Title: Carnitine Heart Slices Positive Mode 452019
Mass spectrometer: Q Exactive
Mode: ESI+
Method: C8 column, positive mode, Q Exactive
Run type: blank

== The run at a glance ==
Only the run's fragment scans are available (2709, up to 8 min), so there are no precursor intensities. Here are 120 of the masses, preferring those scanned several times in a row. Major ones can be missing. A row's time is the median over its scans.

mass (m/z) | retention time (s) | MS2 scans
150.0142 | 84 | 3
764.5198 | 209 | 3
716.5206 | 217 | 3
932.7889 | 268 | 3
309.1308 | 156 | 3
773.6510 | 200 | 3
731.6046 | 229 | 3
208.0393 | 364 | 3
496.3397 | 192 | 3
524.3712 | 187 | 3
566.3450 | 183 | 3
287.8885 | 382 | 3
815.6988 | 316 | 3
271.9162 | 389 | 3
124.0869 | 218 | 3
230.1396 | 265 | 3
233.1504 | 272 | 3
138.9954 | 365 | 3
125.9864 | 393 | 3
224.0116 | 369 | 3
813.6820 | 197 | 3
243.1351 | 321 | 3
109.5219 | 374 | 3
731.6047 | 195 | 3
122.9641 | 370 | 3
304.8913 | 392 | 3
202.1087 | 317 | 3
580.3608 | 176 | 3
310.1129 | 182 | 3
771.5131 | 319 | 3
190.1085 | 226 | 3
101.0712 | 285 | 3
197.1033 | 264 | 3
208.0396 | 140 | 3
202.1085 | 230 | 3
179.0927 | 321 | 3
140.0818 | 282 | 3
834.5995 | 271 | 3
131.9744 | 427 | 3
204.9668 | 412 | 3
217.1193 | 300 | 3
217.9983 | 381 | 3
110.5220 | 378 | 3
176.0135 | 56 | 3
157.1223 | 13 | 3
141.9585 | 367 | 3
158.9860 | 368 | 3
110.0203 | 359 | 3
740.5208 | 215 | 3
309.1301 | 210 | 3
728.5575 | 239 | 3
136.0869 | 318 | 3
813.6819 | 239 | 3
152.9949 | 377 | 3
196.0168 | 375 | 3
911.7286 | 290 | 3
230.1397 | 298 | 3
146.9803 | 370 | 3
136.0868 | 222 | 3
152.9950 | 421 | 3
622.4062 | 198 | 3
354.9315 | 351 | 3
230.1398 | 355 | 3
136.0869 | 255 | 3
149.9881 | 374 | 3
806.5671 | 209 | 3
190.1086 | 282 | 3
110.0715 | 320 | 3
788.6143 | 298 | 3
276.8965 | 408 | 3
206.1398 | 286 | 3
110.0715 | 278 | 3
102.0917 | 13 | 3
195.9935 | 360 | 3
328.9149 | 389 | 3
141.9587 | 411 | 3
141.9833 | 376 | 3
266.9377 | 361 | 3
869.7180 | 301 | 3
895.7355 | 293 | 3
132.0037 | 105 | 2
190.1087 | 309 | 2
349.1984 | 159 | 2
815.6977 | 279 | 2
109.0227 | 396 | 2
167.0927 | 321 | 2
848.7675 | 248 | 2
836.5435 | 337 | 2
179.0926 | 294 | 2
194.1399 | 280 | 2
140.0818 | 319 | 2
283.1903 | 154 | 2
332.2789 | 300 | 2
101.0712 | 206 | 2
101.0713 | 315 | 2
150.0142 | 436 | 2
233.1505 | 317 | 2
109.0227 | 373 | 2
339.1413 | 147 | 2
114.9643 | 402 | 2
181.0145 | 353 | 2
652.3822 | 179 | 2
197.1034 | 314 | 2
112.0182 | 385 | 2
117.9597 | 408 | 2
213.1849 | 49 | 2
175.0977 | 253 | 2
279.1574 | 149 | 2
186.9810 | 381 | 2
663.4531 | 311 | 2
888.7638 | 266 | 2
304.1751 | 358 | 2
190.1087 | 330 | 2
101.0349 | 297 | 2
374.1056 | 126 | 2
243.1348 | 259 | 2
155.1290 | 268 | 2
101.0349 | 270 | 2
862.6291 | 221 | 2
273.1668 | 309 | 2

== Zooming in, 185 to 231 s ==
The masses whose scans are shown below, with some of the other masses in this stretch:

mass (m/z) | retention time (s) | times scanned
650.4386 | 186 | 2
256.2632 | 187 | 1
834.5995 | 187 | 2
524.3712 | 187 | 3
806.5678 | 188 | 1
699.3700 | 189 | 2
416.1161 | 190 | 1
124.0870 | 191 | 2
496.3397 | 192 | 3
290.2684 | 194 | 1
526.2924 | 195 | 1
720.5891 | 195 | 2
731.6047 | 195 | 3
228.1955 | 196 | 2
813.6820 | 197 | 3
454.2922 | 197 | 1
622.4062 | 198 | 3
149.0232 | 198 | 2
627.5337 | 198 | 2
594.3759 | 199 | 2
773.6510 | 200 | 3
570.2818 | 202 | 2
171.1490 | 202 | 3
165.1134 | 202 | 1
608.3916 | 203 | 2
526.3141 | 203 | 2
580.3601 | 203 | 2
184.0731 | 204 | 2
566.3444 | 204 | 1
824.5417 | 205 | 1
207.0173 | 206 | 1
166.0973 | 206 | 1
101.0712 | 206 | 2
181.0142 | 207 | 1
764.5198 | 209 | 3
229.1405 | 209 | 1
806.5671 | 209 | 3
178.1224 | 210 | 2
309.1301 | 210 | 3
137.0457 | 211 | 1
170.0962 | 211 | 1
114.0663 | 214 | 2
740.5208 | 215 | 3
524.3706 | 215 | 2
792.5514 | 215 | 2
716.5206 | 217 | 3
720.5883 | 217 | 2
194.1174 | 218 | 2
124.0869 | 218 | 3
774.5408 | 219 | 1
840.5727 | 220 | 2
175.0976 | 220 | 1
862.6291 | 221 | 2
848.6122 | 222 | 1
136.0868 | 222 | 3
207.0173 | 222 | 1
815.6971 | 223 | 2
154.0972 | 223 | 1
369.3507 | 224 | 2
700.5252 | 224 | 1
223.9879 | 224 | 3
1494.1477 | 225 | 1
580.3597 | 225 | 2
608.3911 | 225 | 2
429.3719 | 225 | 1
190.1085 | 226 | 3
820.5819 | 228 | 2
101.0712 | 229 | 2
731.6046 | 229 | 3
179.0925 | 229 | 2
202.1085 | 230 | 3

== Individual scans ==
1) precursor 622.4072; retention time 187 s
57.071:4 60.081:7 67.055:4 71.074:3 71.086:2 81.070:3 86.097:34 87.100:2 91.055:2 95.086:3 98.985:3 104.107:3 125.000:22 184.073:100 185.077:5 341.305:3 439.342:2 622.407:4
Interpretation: Likely the lipid PC 23:1;O (C31H60NO9P, [M+H]+).
Peaks:
622.407 precursor
184.073 C5H15NO4P+
125.000 C2H6O4P+
86.097 C5H12N+
60.081 C3H10N+

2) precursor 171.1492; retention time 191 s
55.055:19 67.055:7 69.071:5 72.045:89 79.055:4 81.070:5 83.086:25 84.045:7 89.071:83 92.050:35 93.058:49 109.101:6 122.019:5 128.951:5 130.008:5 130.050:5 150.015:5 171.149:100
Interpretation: C9H19N2O+; most likely C9H18N2O as [M+H]+. No structure assigned.
Chance of each structure for C9H18N2O [M+H]+:
3-Cyclohexyl-1,1-dimethylurea, CN(C)C(=O)NC1CCCCC1 35%
not listed 65%
Peaks:
171.149 precursor
109.101 C8H13+
93.058 C6H7N+•
92.050 C6H6N+
89.071 C3H9N2O+
84.045 C4H6NO+
83.086 C6H11+
81.070 C6H9+
79.055 C6H7+
72.045 C3H6NO+
69.071 C5H9+
67.055 C5H7+
55.055 C4H7+

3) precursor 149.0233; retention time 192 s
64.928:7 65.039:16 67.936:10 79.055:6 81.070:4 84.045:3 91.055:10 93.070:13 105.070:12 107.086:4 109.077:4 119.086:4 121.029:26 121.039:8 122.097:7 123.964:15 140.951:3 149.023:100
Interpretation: Ion formula C8H5O3+; adduct and structure open.

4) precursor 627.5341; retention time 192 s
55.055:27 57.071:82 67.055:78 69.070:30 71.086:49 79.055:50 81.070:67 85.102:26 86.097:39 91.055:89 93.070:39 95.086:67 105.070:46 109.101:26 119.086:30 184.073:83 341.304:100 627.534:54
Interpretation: Small ions: 119.086 C9H11+, 109.101 C8H13+, 105.070 C8H9+, 95.086 C7H11+, 93.070 C7H9+, 91.055 C7H7+, 86.097 C5H12N+, 85.102 C6H13+, 81.070 C6H9+, 79.055 C6H7+, 71.086 C5H11+, 69.070 C5H9+, 67.055 C5H7+, 57.071 C4H9+, 55.055 C4H7+. No formula scored well. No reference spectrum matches.

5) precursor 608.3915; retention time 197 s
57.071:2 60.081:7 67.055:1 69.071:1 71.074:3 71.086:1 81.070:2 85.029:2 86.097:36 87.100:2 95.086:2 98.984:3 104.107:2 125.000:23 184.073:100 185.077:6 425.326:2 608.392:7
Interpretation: A weak lead: PC 22:1;O, C30H58NO9P, [M+H]+.
Peaks:
608.392 precursor
184.073 C5H15NO4P+
125.000 C2H6O4P+
86.097 C5H12N+
60.081 C3H10N+

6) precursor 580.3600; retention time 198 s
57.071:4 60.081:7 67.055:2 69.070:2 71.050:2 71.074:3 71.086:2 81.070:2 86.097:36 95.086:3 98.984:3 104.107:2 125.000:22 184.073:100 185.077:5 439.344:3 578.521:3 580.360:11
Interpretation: C28H55NO9P+; most likely C28H54NO9P as [M+H]+. No structure assigned. Likely class: Glycerophospholipids.
Peaks:
580.360 precursor
184.073 C5H15NO4P+
125.000 C2H6O4P+
86.097 C5H12N+
60.081 C3H10N+

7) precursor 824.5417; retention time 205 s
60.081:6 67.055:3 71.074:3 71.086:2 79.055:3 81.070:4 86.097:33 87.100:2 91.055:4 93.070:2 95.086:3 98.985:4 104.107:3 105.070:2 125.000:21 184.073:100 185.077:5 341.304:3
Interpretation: Tentative composition C45H79NO10P+.
Peaks:
184.073 C5H15NO4P+
125.000 C2H6O4P+
98.985 H4O4P+
86.097 C5H12N+
60.081 C3H10N+

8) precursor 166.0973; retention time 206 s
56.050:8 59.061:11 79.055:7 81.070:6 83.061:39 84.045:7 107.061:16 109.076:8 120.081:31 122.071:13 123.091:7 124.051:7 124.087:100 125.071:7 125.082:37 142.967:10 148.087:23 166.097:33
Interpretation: C8H12N3O+; most likely C8H11N3O as [M+H]+. No structure assigned.
Chance of each structure for C8H11N3O [M+H]+:
N-(2,5-dimethylpyrimidin-4-yl)acetamide, CC(=O)Nc1nc(C)ncc1C (in silico) 9%
CC(=O)Nc1cnc(C)nc1C (in silico) 4%
CC(=O)Nc1nc(C)cnc1C (in silico) 4%
not listed 83%
Peaks:
166.097 precursor
148.087 C8H10N3+
125.071 C6H9N2O+
124.087 C6H10N3+
124.051 C5H6N3O+
123.091 C7H11N2+
122.071 C6H8N3+
109.076 C6H9N2+
107.061 C6H7N2+
84.045 C4H6NO+
83.061 C4H7N2+
81.070 C6H9+
79.055 C6H7+
59.061 C2H7N2+
56.050 C3H6N+

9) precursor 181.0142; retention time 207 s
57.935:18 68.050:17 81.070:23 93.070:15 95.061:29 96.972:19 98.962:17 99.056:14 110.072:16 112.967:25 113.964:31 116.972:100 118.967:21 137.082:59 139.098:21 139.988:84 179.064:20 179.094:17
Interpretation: Likely inorganic or metal-containing ion. A better scan would help confirm this.

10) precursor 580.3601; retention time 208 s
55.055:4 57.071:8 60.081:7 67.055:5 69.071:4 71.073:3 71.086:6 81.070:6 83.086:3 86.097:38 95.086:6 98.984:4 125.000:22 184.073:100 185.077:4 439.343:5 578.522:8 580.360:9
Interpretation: Tentative composition C28H55NO9P+. Likely class: Glycerophospholipids.
Peaks:
580.360 precursor
439.343 C26H47O5+
184.073 C5H15NO4P+
125.000 C2H6O4P+
95.086 C7H11+
86.097 C5H12N+
81.070 C6H9+
71.086 C5H11+
69.071 C5H9+
67.055 C5H7+
60.081 C3H10N+
57.071 C4H9+

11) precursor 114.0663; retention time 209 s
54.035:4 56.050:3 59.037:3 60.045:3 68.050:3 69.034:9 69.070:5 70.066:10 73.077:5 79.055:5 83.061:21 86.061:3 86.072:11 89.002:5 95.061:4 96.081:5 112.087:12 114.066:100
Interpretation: C4H8N3O+; most likely C4H7N3O as [M+H]+. No structure assigned.

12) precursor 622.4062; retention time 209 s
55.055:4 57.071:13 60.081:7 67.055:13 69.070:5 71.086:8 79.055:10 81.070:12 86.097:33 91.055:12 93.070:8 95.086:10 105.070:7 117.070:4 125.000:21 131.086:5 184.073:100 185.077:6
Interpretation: Likely the lipid PC 23:1;O (C31H60NO9P, [M+H]+).
Peaks:
184.073 C5H15NO4P+
131.086 C10H11+
125.000 C2H6O4P+
117.070 C9H9+
105.070 C8H9+
95.086 C7H11+
93.070 C7H9+
91.055 C7H7+
86.097 C5H12N+
81.070 C6H9+
79.055 C6H7+
71.086 C5H11+
69.070 C5H9+
67.055 C5H7+
60.081 C3H10N+
57.071 C4H9+
55.055 C4H7+

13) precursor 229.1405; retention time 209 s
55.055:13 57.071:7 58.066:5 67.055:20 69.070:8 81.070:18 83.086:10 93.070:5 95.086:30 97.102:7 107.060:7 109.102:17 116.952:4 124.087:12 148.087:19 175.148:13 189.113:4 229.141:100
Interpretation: C10H22NaO4+; most likely C10H22O4 as [M+Na]+. No structure assigned. Likely class: Organooxygen compounds. Another ion of the same compound would help confirm this.
Peaks:
229.141 precursor
109.102 C8H13+
97.102 C7H13+
95.086 C7H11+
93.070 C7H9+
83.086 C6H11+
81.070 C6H9+
69.070 C5H9+
67.055 C5H7+
57.071 C4H9+
55.055 C4H7+

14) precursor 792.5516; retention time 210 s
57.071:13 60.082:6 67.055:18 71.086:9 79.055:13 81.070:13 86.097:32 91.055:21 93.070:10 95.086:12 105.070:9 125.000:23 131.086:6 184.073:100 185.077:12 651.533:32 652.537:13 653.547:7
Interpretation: Tentative composition C45H79NO8P+. Likely class: Glycerophospholipids.
Peaks:
184.073 C5H15NO4P+
131.086 C10H11+
125.000 C2H6O4P+
105.070 C8H9+
95.086 C7H11+
93.070 C7H9+
91.055 C7H7+
86.097 C5H12N+
81.070 C6H9+
79.055 C6H7+
71.086 C5H11+
67.055 C5H7+
60.082 C3H10N+
57.071 C4H9+

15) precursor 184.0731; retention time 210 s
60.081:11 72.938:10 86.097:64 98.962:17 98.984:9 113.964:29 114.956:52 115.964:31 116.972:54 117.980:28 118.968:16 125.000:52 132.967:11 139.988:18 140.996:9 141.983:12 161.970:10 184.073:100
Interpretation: Ion formula C5H15NO4P+; adduct and structure open. Possibly formed in the source. Much of the strong signal is not assigned to this ion.

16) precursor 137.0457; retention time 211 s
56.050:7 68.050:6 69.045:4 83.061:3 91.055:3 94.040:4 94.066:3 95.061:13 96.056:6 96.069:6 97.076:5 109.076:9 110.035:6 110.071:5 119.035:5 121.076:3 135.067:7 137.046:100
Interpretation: C5H5N4O+; most likely C5H4N4O as [M+H]+. No structure assigned.

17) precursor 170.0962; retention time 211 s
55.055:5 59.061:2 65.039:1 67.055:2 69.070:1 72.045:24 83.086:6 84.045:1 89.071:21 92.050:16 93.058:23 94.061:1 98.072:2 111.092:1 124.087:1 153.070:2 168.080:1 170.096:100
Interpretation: Ion formula C12H12N+; adduct and structure open.

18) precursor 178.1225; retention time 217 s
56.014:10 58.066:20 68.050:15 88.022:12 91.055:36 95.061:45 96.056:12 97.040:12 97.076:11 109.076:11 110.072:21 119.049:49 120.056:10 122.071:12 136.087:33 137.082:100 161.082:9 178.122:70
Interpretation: Ion formula C11H16NO+; adduct and structure open.

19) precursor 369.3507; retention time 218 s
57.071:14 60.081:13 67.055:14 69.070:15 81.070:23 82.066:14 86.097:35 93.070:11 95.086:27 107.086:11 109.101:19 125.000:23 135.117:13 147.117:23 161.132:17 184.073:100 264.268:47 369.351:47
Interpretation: Small ions: 161.132 C12H17+, 147.117 C11H15+, 135.117 C10H15+, 109.101 C8H13+, 107.086 C8H11+, 95.086 C7H11+, 93.070 C7H9+, 86.097 C5H12N+, 82.066 C5H8N+, 81.070 C6H9+, 69.070 C5H9+, 67.055 C5H7+, 60.081 C3H10N+, 57.071 C4H9+. No formula scored well. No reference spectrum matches.

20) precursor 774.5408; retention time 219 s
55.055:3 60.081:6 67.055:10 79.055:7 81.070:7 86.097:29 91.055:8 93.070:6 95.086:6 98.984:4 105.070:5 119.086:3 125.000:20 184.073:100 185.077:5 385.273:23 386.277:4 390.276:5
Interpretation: Tentative composition C45H77NO7P+. Likely class: Glycerophospholipids. A better scan would help confirm this.
Peaks:
390.276 C20H41NO4P+
184.073 C5H15NO4P+
125.000 C2H6O4P+
105.070 C8H9+
95.086 C7H11+
93.070 C7H9+
91.055 C7H7+
86.097 C5H12N+
81.070 C6H9+
79.055 C6H7+
67.055 C5H7+
60.081 C3H10N+

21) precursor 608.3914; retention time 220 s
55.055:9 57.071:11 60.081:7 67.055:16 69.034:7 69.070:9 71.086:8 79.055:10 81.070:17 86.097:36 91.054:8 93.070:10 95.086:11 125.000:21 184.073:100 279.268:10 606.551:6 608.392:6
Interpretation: C30H59NO9P+; most likely C30H58NO9P as [M+H]+. No structure assigned. Likely class: Glycerophospholipids.
Peaks:
608.392 precursor
279.268 C19H35O+
184.073 C5H15NO4P+
125.000 C2H6O4P+
95.086 C7H11+
93.070 C7H9+
91.054 C7H7+
86.097 C5H12N+
81.070 C6H9+
79.055 C6H7+
71.086 C5H11+
69.070 C5H9+
69.034 C4H5O+
67.055 C5H7+
60.081 C3H10N+
57.071 C4H9+
55.055 C4H7+

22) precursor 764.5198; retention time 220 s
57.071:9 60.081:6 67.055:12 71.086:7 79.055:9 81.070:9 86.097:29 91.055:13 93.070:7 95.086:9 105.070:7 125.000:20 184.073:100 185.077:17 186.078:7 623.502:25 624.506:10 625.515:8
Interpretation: Tentative composition C43H75NO8P+. Likely class: Glycerophospholipids.
Peaks:
184.073 C5H15NO4P+
125.000 C2H6O4P+
105.070 C8H9+
95.086 C7H11+
93.070 C7H9+
91.055 C7H7+
86.097 C5H12N+
81.070 C6H9+
79.055 C6H7+
71.086 C5H11+
67.055 C5H7+
60.081 C3H10N+
57.071 C4H9+

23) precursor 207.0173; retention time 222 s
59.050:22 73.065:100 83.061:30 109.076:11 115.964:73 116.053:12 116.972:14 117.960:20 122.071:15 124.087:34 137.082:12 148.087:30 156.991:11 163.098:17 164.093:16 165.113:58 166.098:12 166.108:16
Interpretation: Small ions: 83.061 C4H7N2+, 59.050 C3H7O+. No formula scored well. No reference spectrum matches.

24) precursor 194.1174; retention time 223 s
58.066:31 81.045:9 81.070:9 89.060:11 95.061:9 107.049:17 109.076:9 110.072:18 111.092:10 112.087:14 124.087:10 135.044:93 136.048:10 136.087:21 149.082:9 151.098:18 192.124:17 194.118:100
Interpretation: C11H16NO2+; most likely C11H15NO2 as [M+H]+. No structure assigned.
Peaks:
194.118 precursor
135.044 C8H7O2+
107.049 C7H7O+
81.070 C6H9+
58.066 C3H8N+

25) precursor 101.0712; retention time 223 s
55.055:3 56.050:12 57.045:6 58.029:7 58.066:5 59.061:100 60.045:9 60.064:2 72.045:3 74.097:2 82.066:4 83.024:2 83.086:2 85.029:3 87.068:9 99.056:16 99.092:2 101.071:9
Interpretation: C4H9N2O+; most likely C4H8N2O as [M+H]+. No structure assigned.
Peaks:
101.071 precursor
60.045 C2H6NO+
59.061 C2H7N2+
58.066 C3H8N+
58.029 C2H4NO+
57.045 C2H5N2+
56.050 C3H6N+

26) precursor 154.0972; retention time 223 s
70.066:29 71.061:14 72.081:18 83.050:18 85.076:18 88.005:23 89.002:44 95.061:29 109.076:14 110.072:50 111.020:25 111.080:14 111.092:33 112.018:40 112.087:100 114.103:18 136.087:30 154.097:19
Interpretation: Tentatively N-Acetylhistamine, CC(=O)NCCc1c[nH]cn1 (C7H11N3O, [M+H]+).
Chance of each structure for C7H11N3O [M+H]+:
N-Acetylhistamine, CC(=O)NCCc1c[nH]cn1 57%
not listed 43%
Peaks:
154.097 precursor
136.087 C7H10N3+
112.087 C5H10N3+
111.092 C6H11N2+
110.072 C5H8N3+
109.076 C6H9N2+
95.061 C5H7N2+
85.076 C4H9N2+
83.050 C5H7O+
72.081 C4H10N+
71.061 C3H7N2+
70.066 C4H8N+

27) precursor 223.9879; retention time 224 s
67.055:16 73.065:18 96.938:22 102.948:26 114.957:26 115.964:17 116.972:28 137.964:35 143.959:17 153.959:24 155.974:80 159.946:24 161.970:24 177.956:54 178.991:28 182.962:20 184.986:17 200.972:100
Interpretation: Likely inorganic or metal-containing ion.

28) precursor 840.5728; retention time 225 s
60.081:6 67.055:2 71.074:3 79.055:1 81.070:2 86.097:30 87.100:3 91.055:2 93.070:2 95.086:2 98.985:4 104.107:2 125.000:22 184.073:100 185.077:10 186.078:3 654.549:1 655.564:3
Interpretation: Tentative composition C44H84NNaO10P+. Another ion of the same compound would help confirm this.
Peaks:
86.097 C5H12N+
60.081 C3H10N+

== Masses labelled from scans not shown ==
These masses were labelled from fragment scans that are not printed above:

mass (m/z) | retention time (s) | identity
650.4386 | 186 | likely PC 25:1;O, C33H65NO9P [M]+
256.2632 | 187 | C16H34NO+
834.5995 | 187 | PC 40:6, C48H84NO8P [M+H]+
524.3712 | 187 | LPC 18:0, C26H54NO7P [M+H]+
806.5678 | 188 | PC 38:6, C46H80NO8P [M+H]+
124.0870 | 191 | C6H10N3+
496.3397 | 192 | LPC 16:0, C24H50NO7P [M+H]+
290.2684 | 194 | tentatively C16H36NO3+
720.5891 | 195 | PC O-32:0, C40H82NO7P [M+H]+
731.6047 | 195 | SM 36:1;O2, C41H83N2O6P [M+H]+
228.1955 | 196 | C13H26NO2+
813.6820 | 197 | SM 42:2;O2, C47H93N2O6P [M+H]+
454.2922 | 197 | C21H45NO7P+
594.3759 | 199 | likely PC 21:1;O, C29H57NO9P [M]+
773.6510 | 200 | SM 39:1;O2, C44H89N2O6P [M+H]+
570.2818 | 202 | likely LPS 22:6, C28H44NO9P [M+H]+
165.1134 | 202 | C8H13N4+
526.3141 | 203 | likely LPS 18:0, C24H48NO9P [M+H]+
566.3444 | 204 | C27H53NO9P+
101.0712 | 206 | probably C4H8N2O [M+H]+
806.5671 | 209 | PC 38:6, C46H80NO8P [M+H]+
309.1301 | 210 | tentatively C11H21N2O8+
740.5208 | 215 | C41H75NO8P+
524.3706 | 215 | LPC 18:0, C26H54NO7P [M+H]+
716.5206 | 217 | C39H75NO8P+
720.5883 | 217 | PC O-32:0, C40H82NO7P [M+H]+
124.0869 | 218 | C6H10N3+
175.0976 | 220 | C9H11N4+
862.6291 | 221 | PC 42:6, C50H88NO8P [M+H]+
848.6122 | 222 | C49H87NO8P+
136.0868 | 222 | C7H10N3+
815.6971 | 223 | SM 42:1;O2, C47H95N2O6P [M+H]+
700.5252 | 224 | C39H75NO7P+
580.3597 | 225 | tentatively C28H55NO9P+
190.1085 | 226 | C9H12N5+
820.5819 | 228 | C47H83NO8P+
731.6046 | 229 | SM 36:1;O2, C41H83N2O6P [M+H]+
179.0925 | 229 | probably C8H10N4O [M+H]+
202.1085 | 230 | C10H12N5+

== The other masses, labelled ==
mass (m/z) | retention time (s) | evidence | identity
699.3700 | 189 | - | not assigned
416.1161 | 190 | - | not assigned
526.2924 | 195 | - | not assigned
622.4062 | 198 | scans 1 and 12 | likely PC 23:1;O, C31H60NO9P [M+H]+
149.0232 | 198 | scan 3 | probably C8H5O3+
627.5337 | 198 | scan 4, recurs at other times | not assigned (perhaps background, or a peak's tail)
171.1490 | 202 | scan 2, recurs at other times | probably C9H18N2O [M+H]+ (perhaps background, or a peak's tail)
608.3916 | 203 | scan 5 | tentatively PC 22:1;O, C30H58NO9P [M+H]+
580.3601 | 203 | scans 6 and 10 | probably C28H54NO9P [M+H]+
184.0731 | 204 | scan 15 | probably C5H15NO4P+ (the spectrum may be mixed)
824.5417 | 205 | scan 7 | tentatively C45H79NO10P+
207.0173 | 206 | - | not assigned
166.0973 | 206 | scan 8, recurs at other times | probably C8H11N3O [M+H]+ (perhaps background, or a peak's tail)
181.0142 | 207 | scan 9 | probably an inorganic or metal-containing ion
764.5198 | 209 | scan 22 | tentatively C43H75NO8P+
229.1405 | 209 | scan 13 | probably C10H22O4 [M+Na]+
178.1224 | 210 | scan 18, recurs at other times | probably C11H16NO+ (perhaps background, or a peak's tail)
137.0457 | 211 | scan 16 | probably C5H4N4O [M+H]+
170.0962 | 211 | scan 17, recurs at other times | probably C12H12N+ (perhaps background, or a peak's tail)
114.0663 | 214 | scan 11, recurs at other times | probably C4H7N3O [M+H]+ (perhaps background, or a peak's tail)
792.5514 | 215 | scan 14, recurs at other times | tentatively C45H79NO8P+ (perhaps background, or a peak's tail)
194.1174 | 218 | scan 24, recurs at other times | probably C11H15NO2 [M+H]+ (perhaps background, or a peak's tail)
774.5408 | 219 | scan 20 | tentatively C45H77NO7P+
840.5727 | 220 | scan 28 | tentatively C44H84NNaO10P+
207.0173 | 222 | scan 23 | not assigned
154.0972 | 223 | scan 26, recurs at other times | tentatively N-Acetylhistamine, C7H11N3O [M+H]+ (perhaps background, or a peak's tail)
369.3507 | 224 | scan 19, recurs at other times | not assigned (perhaps background, or a peak's tail)
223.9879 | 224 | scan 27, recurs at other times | probably an inorganic or metal-containing ion (perhaps background, or a peak's tail)
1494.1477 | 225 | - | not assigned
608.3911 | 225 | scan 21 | probably C30H58NO9P [M+H]+
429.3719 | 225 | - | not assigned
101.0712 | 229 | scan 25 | probably C4H8N2O [M+H]+